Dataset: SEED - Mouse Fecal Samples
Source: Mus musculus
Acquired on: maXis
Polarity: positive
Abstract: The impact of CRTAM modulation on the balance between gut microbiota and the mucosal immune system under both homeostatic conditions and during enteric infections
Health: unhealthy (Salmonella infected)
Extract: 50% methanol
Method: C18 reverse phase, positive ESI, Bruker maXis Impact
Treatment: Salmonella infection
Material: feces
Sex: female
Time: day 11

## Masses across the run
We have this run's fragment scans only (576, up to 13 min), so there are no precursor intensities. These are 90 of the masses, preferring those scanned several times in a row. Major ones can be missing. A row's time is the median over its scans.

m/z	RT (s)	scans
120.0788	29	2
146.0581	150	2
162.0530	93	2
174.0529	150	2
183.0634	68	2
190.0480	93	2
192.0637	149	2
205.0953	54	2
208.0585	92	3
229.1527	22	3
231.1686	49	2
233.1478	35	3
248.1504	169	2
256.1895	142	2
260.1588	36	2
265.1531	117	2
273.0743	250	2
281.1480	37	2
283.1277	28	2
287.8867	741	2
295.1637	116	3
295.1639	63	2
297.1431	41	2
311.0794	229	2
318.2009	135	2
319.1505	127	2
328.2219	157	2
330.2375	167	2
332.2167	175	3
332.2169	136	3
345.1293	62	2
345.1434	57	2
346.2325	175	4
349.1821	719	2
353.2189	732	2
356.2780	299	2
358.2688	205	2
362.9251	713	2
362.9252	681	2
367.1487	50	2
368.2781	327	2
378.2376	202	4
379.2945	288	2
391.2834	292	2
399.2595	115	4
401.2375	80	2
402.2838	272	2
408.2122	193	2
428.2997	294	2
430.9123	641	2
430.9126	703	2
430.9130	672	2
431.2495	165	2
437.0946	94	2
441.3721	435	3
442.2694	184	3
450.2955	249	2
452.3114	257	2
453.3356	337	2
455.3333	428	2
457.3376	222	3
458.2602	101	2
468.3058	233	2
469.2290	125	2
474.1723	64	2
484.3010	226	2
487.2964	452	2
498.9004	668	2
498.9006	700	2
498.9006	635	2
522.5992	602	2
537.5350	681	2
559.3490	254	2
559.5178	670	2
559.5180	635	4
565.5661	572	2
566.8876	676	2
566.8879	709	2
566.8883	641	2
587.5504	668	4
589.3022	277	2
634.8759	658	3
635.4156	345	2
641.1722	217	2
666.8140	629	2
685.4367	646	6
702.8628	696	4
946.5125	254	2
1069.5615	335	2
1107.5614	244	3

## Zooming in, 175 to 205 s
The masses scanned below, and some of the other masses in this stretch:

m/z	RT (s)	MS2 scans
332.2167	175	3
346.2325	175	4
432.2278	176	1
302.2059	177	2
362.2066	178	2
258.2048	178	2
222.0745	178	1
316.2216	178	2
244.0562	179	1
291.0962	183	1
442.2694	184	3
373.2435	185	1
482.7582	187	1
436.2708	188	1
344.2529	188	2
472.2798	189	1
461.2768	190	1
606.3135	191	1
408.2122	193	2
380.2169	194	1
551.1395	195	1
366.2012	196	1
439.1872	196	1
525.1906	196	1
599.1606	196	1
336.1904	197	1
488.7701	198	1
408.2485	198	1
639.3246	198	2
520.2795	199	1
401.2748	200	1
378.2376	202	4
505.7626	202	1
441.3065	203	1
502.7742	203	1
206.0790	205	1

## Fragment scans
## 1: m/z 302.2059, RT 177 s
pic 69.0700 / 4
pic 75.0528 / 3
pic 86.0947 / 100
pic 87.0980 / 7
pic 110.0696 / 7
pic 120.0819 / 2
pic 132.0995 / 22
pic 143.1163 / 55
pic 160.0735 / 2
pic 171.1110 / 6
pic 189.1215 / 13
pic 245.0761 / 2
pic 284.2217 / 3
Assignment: Ion C14H28N3O4+, likely [M+H]+ of C14H27N3O4; structure open. A better scan would help confirm this.
Fragment ions:
  m/z 69.0700 C5H9+
  m/z 86.0947 C5H12N+
  m/z 110.0696 C5H8N3+
  m/z 132.0995 C6H14NO2+
  m/z 143.1163 C7H15N2O+
  m/z 171.1110 C8H15N2O2+
  m/z 189.1215 C8H17N2O3+

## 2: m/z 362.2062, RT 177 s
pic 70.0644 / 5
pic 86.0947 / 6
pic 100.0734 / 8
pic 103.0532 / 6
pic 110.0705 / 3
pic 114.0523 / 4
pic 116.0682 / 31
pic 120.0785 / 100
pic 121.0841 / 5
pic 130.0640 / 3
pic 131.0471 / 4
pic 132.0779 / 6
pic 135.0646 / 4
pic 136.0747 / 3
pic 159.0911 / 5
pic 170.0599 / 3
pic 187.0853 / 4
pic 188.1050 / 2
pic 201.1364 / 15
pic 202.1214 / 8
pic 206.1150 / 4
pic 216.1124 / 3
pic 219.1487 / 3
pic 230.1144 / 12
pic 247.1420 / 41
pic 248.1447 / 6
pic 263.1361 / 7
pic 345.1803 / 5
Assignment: Tentatively Val-Phe-Pro, CC(C)C(N)C(=O)NC(Cc1ccccc1)C(=O)N1CCCC1C(=O)O or a related isomer (C19H27N3O4, [M+H]+). Class: Carboxylic acids and derivatives.
Fragment ions:
  m/z 70.0644 C4H8N+
  m/z 86.0947 C5H12N+
  m/z 100.0734 C5H10NO+
  m/z 103.0532 C8H7+
  m/z 116.0682 C5H10NO2+
  m/z 120.0785 C8H10N+
  m/z 131.0471 C9H7O+
  m/z 132.0779 C9H10N+
  m/z 159.0911 C10H11N2+
  m/z 187.0853 C11H11N2O+
  m/z 201.1364 C13H17N2+
  m/z 202.1214 C13H16NO+
  m/z 206.1150 C12H16NO2+
  m/z 230.1144 C14H16NO2+
  m/z 247.1420 C14H19N2O2+
  m/z 263.1361 C14H19N2O3+ (C5H9NO lost)
Ranked candidates for C19H27N3O4 [M+H]+:
  Val-Phe-Pro, CC(C)C(N)C(=O)NC(Cc1ccccc1)C(=O)N1CCCC1C(=O)O 7%
  Phe-Val-Pro, CC(C)C(NC(=O)C(N)Cc1ccccc1)C(=O)N1CCCC1C(=O)O 5%
  something else 88%

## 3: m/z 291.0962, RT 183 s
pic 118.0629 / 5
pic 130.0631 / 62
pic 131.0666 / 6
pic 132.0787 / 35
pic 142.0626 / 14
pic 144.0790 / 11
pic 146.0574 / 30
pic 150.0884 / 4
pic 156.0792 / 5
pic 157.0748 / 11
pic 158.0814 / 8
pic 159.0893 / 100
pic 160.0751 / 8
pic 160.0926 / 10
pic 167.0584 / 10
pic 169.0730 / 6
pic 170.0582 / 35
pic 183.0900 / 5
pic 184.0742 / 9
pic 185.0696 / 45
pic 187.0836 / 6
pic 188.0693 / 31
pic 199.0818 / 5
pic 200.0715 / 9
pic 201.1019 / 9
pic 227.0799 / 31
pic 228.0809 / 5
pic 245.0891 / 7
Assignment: [M+H]+ of C14H14N2O5; best candidate, uncertain: Malonyltryptophan, O=C(O)CC(=O)NC(Cc1c[nH]c2ccccc12)C(=O)O. Class: Carboxylic acids and derivatives.
Fragment ions:
  m/z 118.0629 C8H8N+
  m/z 130.0631 C9H8N+
  m/z 132.0787 C9H10N+
  m/z 142.0626 C10H8N+
  m/z 144.0790 C10H10N+
  m/z 146.0574 C9H8NO+
  m/z 150.0884 C9H12NO+
  m/z 156.0792 C11H10N+
  m/z 157.0748 C10H9N2+
  m/z 159.0893 C10H11N2+
  m/z 160.0751 C10H10NO+
  m/z 167.0584 C11H7N2+
  m/z 169.0730 C11H9N2+
  m/z 170.0582 C11H8NO+
  m/z 183.0900 C12H11N2+
  m/z 185.0696 C11H9N2O+
  m/z 187.0836 C11H11N2O+
  m/z 188.0693 C11H10NO2+
  m/z 227.0799 C13H11N2O2+ (CH2O2 + H2O lost)
  m/z 245.0891 C13H13N2O3+ (CH2O2 lost)
Ranked candidates for C14H14N2O5 [M+H]+:
  Malonyltryptophan, O=C(O)CC(=O)NC(Cc1c[nH]c2ccccc12)C(=O)O 66%
  something else 34%

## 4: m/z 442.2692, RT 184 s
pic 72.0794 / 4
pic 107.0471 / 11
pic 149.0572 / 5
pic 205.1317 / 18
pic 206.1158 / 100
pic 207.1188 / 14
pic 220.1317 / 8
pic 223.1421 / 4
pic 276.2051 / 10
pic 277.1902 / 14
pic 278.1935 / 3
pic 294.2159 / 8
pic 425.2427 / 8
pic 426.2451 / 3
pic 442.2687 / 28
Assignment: Ion C25H36N3O4+, likely [M+H]+ of C25H35N3O4; structure open. Class: Phenols.
Fragment ions:
  m/z 107.0471 C7H7O+
  m/z 149.0572 C9H9O2+
  m/z 205.1317 C12H17N2O+
  m/z 206.1158 C12H16NO2+
  m/z 220.1317 C13H18NO2+
  m/z 223.1421 C12H19N2O2+
  m/z 276.2051 C16H26N3O+
  m/z 442.2687 C25H36N3O4+ (precursor)
Ranked candidates for C25H35N3O4 [M+H]+:
  NCCCCN(CCCNC(=O)CCc1ccc(O)cc1)C(=O)CCc1ccc(O)cc1 (in silico) 11%
  O=C(CCc1ccc(O)cc1)NCCCCNCCCNC(=O)CCc1ccc(O)cc1 (in silico) 5%
  something else 84%

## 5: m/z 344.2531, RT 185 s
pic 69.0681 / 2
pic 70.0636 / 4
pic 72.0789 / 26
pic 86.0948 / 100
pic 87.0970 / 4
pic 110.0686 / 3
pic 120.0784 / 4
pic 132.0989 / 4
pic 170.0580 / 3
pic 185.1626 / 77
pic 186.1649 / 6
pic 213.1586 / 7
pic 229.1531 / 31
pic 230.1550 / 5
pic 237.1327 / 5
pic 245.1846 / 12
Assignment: Ion C17H34N3O4+, likely [M+H]+ of C17H33N3O4; structure open. Class: Polypeptides.
Fragment ions:
  m/z 70.0636 C4H8N+
  m/z 72.0789 C4H10N+
  m/z 86.0948 C5H12N+
  m/z 185.1626 C10H21N2O+
  m/z 213.1586 C11H21N2O2+
  m/z 229.1531 C11H21N2O3+
  m/z 245.1846 C12H25N2O3+ (C5H9NO lost)
Ranked candidates for C17H33N3O4 [M+H]+:
  Val-Ile-Ile, CCC(C)C(NC(=O)C(NC(=O)C(N)C(C)C)C(C)CC)C(=O)O 6%
  Val-Ile-Leu, CCC(C)C(NC(=O)C(N)C(C)C)C(=O)NC(CC(C)C)C(=O)O 4%
  Val-Leu-Ile, CCC(C)C(NC(=O)C(CC(C)C)NC(=O)C(N)C(C)C)C(=O)O 3%
  something else 87%

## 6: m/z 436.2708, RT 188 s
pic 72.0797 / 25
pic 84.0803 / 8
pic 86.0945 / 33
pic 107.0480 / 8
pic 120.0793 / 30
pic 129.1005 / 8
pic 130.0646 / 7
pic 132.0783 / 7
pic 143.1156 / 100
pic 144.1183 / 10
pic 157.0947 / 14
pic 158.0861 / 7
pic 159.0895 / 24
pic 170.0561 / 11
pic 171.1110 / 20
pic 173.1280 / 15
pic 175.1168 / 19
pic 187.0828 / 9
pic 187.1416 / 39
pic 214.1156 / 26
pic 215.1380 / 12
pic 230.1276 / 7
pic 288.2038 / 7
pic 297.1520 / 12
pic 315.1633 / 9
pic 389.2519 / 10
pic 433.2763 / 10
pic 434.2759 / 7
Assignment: By mass alone: 130.0646 C9H8N+, 86.0945 C5H12N+, 84.0803 C5H10N+, 72.0797 C4H10N+. No confident formula. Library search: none.

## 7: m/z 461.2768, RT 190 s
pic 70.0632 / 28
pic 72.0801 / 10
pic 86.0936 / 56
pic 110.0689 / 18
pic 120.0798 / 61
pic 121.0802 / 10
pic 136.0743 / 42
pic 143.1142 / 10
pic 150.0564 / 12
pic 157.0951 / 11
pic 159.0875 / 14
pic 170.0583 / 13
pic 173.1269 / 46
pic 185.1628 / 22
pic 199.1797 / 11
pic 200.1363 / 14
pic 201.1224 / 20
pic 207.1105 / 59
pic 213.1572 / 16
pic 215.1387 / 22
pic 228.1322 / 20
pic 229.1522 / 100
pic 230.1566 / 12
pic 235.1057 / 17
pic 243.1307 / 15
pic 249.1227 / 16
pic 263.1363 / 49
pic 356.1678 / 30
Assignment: By mass alone: 120.0798 C8H10N+, 72.0801 C4H10N+, 70.0632 C4H8N+. No confident formula. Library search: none.

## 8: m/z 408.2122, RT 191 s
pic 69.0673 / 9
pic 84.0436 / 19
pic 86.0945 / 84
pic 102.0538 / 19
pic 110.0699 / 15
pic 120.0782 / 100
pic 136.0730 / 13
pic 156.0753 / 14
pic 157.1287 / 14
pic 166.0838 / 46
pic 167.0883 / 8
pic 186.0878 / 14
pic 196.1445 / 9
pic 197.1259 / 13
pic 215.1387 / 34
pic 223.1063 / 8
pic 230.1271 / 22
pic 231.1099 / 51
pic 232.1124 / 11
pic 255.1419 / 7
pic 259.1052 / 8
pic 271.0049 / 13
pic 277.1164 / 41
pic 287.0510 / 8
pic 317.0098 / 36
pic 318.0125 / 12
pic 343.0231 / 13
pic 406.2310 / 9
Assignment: Ion C20H30N3O6+, likely [M+H]+ of C20H29N3O6; structure open.
Fragment ions:
  m/z 84.0436 C4H6NO+
  m/z 86.0945 C5H12N+
  m/z 102.0538 C4H8NO2+
  m/z 110.0699 C5H8N3+
  m/z 120.0782 C8H10N+
  m/z 136.0730 C8H10NO+
  m/z 156.0753 C6H10N3O2+
  m/z 166.0838 C9H12NO2+
  m/z 186.0878 C12H12NO+
  m/z 197.1259 C10H17N2O2+
  m/z 223.1063 C11H15N2O3+
  m/z 230.1271 C13H16N3O+
  m/z 231.1099 C13H15N2O2+
  m/z 259.1052 C14H15N2O3+
  m/z 277.1164 C14H17N2O4+
Ranked candidates for C20H29N3O6 [M+H]+:
  Ile-Glu-Phe, CCC(C)C(N)C(=O)NC(CCC(=O)O)C(=O)NC(Cc1ccccc1)C(=O)O 17%
  Leu-Glu-Phe, CC(C)CC(N)C(=O)NC(CCC(=O)O)C(=O)NC(Cc1ccccc1)C(=O)O 13%
  something else 70%

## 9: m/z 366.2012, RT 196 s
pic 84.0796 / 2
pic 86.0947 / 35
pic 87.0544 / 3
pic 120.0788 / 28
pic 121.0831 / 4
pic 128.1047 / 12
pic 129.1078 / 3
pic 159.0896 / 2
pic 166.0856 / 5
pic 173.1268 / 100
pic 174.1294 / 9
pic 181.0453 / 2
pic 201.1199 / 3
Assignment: Tentatively Ser-Leu-Phe, CC(C)CC(NC(=O)C(N)CO)C(=O)NC(Cc1ccccc1)C(=O)O or a related isomer (C18H27N3O5, [M+H]+). Class: Polypeptides.
Fragment ions:
  m/z 86.0947 C5H12N+
  m/z 120.0788 C8H10N+
  m/z 128.1047 C7H14NO+
  m/z 166.0856 C9H12NO2+
  m/z 173.1268 C8H17N2O2+
Ranked candidates for C18H27N3O5 [M+H]+:
  Ser-Leu-Phe, CC(C)CC(NC(=O)C(N)CO)C(=O)NC(Cc1ccccc1)C(=O)O 26%
  Ser-Ile-Phe, CCC(C)C(NC(=O)C(N)CO)C(=O)NC(Cc1ccccc1)C(=O)O 7%
  something else 67%

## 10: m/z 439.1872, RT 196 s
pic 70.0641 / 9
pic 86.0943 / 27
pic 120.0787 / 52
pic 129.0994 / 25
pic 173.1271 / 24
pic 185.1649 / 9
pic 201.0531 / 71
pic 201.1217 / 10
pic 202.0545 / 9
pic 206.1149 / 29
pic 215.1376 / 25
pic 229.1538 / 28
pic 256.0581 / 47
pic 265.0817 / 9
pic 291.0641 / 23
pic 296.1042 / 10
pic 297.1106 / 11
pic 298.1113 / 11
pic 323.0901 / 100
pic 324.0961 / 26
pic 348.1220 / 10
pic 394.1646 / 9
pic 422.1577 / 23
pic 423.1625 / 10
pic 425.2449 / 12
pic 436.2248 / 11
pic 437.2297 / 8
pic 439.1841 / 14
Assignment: Ion formula probably C24H27N2O6+. A better scan would help confirm this.
Fragment ions:
  m/z 70.0641 C4H8N+
  m/z 86.0943 C5H12N+
  m/z 120.0787 C8H10N+
  m/z 129.0994 C6H13N2O+
  m/z 173.1271 C8H17N2O2+
  m/z 201.0531 C12H9O3+
  m/z 201.1217 C9H17N2O3+
  m/z 206.1149 C12H16NO2+
  m/z 215.1376 C10H19N2O3+
  m/z 256.0581 C14H10NO4+
  m/z 265.0817 C17H13O3+
  m/z 296.1042 C21H14NO+
  m/z 297.1106 C18H17O4+
  m/z 422.1577 C24H24NO6+ (NH3 lost)
  m/z 439.1841 C24H27N2O6+ (precursor)

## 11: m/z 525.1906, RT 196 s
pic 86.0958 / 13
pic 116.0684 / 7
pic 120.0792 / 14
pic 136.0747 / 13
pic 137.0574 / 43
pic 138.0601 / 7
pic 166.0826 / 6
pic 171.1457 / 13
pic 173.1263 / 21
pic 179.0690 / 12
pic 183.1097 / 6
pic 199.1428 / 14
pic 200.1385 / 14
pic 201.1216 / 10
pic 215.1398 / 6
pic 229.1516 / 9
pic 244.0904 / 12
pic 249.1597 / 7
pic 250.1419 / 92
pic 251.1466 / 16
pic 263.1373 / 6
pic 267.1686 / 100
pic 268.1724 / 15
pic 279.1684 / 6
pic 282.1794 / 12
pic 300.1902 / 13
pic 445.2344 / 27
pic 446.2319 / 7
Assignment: Ion C24H33N2O9S+, likely [M+H]+ of C24H32N2O9S; structure open. A better scan would help confirm this.
Fragment ions:
  m/z 86.0958 C5H12N+
  m/z 116.0684 C5H10NO2+
  m/z 120.0792 C8H10N+
  m/z 136.0747 C8H10NO+
  m/z 137.0574 C8H9O2+
  m/z 171.1457 C9H19N2O+
  m/z 173.1263 C8H17N2O2+
  m/z 179.0690 C10H11O3+
  m/z 183.1097 C9H15N2O2+
  m/z 199.1428 C10H19N2O2+
  m/z 201.1216 C9H17N2O3+
  m/z 215.1398 C15H19O+
  m/z 229.1516 C11H21N2O3+
Ranked candidates for C24H32N2O9S [M+H]+:
  COc1cc(CCC(=O)NCCCCNC(=O)CCc2ccc(OS(=O)(=O)O)c(OC)c2)ccc1O (in silico) 18%
  something else 82%

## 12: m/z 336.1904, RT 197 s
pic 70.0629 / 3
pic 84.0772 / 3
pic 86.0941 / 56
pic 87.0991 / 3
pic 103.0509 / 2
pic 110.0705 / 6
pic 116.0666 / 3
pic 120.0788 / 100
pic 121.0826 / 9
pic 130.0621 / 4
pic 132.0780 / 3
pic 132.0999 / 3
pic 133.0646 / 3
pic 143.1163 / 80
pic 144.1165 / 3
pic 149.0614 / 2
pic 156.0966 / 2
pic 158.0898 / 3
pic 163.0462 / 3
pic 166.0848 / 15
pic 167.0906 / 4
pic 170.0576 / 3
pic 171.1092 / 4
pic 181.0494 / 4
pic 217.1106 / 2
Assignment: Tentatively Gly-Leu-Phe, CC(C)CC(NC(=O)CN)C(=O)NC(Cc1ccccc1)C(=O)O or a related isomer (C17H25N3O4, [M+H]+).
Fragment ions:
  m/z 86.0941 C5H12N+
  m/z 110.0705 C5H8N3+
  m/z 120.0788 C8H10N+
  m/z 143.1163 C7H15N2O+
  m/z 166.0848 C9H12NO2+
Ranked candidates for C17H25N3O4 [M+H]+:
  Gly-Leu-Phe, CC(C)CC(NC(=O)CN)C(=O)NC(Cc1ccccc1)C(=O)O 29%
  Gly-Phe-Leu, CC(C)CC(NC(=O)C(Cc1ccccc1)NC(=O)CN)C(=O)O 5%
  Gly-Phe-Ile, CCC(C)C(NC(=O)C(Cc1ccccc1)NC(=O)CN)C(=O)O 5%
  Gly-Ile-Phe, CCC(C)C(NC(=O)CN)C(=O)NC(Cc1ccccc1)C(=O)O 5%
  something else 56%

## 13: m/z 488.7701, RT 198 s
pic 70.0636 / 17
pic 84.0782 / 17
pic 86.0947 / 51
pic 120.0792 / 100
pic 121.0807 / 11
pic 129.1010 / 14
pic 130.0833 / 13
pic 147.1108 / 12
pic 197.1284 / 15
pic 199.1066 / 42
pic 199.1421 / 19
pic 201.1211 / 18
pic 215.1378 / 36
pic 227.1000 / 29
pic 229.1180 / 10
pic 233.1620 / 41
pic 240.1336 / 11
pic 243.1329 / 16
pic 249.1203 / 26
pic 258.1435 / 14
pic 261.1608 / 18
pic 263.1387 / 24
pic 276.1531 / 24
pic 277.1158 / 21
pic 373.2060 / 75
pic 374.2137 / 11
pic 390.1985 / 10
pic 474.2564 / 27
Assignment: By mass alone: 86.0947 C5H12N+, 70.0636 C4H8N+. No confident formula. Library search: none.

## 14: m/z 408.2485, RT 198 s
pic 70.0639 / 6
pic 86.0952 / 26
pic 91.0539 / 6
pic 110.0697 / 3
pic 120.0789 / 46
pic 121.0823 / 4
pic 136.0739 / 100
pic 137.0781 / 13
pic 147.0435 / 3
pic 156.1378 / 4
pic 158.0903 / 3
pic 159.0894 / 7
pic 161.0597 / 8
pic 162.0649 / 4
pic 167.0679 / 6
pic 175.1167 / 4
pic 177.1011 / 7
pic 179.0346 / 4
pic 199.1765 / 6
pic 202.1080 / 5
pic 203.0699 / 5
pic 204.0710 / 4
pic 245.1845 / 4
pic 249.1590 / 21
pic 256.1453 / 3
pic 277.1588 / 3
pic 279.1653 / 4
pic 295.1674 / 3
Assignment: Ion C21H34N3O5+, likely [M+H]+ of C21H33N3O5; structure open.
Fragment ions:
  m/z 70.0639 C4H8N+
  m/z 86.0952 C5H12N+
  m/z 91.0539 C7H7+
  m/z 120.0789 C8H10N+
  m/z 136.0739 C8H10NO+
  m/z 159.0894 C10H11N2+
  m/z 167.0679 C9H11O3+
  m/z 177.1011 C10H13N2O+
  m/z 199.1765 C11H23N2O+
Ranked candidates for C21H33N3O5 [M+H]+:
  Tyr-Leu-Leu, CC(C)CC(NC(=O)C(CC(C)C)NC(=O)C(N)Cc1ccc(O)cc1)C(=O)O 17%
  Neurotensin 11-13, CCC(C)C(NC(=O)C(N)Cc1ccc(O)cc1)C(=O)NC(CC(C)C)C(=O)O 5%
  Tyr-Leu-Ile, CCC(C)C(NC(=O)C(CC(C)C)NC(=O)C(N)Cc1ccc(O)cc1)C(=O)O 4%
  something else 74%

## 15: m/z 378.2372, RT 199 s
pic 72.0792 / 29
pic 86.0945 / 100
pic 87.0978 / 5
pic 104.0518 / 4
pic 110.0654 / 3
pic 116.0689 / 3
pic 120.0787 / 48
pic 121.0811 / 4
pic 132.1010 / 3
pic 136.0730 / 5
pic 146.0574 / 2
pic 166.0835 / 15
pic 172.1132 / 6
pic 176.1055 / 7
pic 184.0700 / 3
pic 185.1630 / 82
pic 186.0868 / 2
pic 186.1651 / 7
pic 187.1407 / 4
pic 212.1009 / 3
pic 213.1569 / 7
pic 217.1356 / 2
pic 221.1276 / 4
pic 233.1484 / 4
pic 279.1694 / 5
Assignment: Ion C20H32N3O4+, likely [M+H]+ of C20H31N3O4; structure open. Class: Polypeptides.
Fragment ions:
  m/z 72.0792 C4H10N+
  m/z 86.0945 C5H12N+
  m/z 120.0787 C8H10N+
  m/z 136.0730 C8H10NO+
  m/z 166.0835 C9H12NO2+
  m/z 176.1055 C11H14NO+
  m/z 185.1630 C10H21N2O+
  m/z 213.1569 C11H21N2O2+
  m/z 221.1276 C12H17N2O2+
  m/z 233.1484 C10H21N2O4+
Ranked candidates for C20H31N3O4 [M+H]+:
  Val-Leu-Phe, CC(C)CC(NC(=O)C(N)C(C)C)C(=O)NC(Cc1ccccc1)C(=O)O 19%
  Val-Ile-Phe, CCC(C)C(NC(=O)C(N)C(C)C)C(=O)NC(Cc1ccccc1)C(=O)O 8%
  something else 73%

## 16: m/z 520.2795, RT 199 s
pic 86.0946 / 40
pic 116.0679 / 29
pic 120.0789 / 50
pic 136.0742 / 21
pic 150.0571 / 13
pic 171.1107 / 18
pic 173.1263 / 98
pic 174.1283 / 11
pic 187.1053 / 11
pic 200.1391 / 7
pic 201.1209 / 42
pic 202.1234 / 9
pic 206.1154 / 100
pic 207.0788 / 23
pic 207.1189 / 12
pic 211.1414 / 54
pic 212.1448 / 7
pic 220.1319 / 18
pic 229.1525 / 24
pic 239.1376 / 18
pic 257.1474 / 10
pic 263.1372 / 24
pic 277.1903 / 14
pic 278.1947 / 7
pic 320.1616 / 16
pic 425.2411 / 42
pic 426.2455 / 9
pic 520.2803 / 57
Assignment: By mass alone: 116.0679 C5H10NO2+, 86.0946 C5H12N+. No confident formula. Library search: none.

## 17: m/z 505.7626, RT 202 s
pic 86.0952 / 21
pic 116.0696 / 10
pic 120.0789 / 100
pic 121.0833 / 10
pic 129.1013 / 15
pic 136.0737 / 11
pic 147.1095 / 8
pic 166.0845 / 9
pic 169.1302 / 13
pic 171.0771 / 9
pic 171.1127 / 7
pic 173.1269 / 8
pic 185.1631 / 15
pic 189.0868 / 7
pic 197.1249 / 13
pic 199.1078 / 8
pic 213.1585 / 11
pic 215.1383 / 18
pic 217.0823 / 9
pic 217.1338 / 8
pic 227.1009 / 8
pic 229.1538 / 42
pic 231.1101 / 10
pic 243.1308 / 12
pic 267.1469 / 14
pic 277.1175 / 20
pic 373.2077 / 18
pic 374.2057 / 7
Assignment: By mass alone: 116.0696 C5H10NO2+, 86.0952 C5H12N+. No confident formula. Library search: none.

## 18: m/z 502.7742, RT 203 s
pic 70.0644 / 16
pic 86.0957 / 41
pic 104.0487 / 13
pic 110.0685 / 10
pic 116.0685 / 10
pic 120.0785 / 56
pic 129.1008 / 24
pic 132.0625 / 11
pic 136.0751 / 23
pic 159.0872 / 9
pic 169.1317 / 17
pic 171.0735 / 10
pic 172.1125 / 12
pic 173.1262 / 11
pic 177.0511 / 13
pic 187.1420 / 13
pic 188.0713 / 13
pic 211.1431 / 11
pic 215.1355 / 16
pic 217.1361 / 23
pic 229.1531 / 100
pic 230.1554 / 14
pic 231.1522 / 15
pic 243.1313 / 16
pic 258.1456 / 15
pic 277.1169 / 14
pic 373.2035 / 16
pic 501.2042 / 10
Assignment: By mass alone: 116.0685 C5H10NO2+, 104.0487 C7H6N+, 86.0957 C5H12N+, 70.0644 C4H8N+. No confident formula. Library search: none.

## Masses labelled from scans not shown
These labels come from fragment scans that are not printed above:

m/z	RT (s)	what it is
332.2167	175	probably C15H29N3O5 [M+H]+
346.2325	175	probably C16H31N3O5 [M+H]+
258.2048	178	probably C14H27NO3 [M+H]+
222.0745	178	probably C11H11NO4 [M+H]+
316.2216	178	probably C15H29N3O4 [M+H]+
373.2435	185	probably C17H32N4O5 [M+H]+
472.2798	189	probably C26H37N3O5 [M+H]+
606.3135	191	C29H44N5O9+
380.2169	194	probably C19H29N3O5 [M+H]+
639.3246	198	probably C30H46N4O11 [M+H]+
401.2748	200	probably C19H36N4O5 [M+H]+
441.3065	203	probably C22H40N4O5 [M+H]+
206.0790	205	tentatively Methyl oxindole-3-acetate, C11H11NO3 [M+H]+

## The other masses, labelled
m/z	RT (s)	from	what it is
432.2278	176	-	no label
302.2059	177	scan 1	probably C14H27N3O4 [M+H]+
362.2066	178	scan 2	tentatively Val-Phe-Pro or an isomer, C19H27N3O4 [M+H]+
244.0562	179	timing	probably [M+Na]+ of the molecule that gives 222.0745 (C11H11NO4)
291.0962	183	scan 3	tentatively Malonyltryptophan, C14H14N2O5 [M+H]+
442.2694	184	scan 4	probably C25H35N3O4 [M+H]+
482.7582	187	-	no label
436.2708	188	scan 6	no label
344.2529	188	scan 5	probably C17H33N3O4 [M+H]+
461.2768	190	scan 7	no label
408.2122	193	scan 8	probably C20H29N3O6 [M+H]+
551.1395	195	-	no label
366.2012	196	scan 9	tentatively Ser-Leu-Phe or an isomer, C18H27N3O5 [M+H]+
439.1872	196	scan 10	tentatively C24H27N2O6+
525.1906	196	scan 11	probably C24H32N2O9S [M+H]+
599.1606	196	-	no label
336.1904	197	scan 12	tentatively Gly-Leu-Phe or an isomer, C17H25N3O4 [M+H]+
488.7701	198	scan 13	no label
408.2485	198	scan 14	probably C21H33N3O5 [M+H]+
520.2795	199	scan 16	no label
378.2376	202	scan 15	probably C20H31N3O4 [M+H]+
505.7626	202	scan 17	no label
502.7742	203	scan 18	no label

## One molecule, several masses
- At 178 s, 2 masses probably come from one molecule, C11H11NO4: 222.0745 [M+H]+ and 244.0562 [M+Na]+.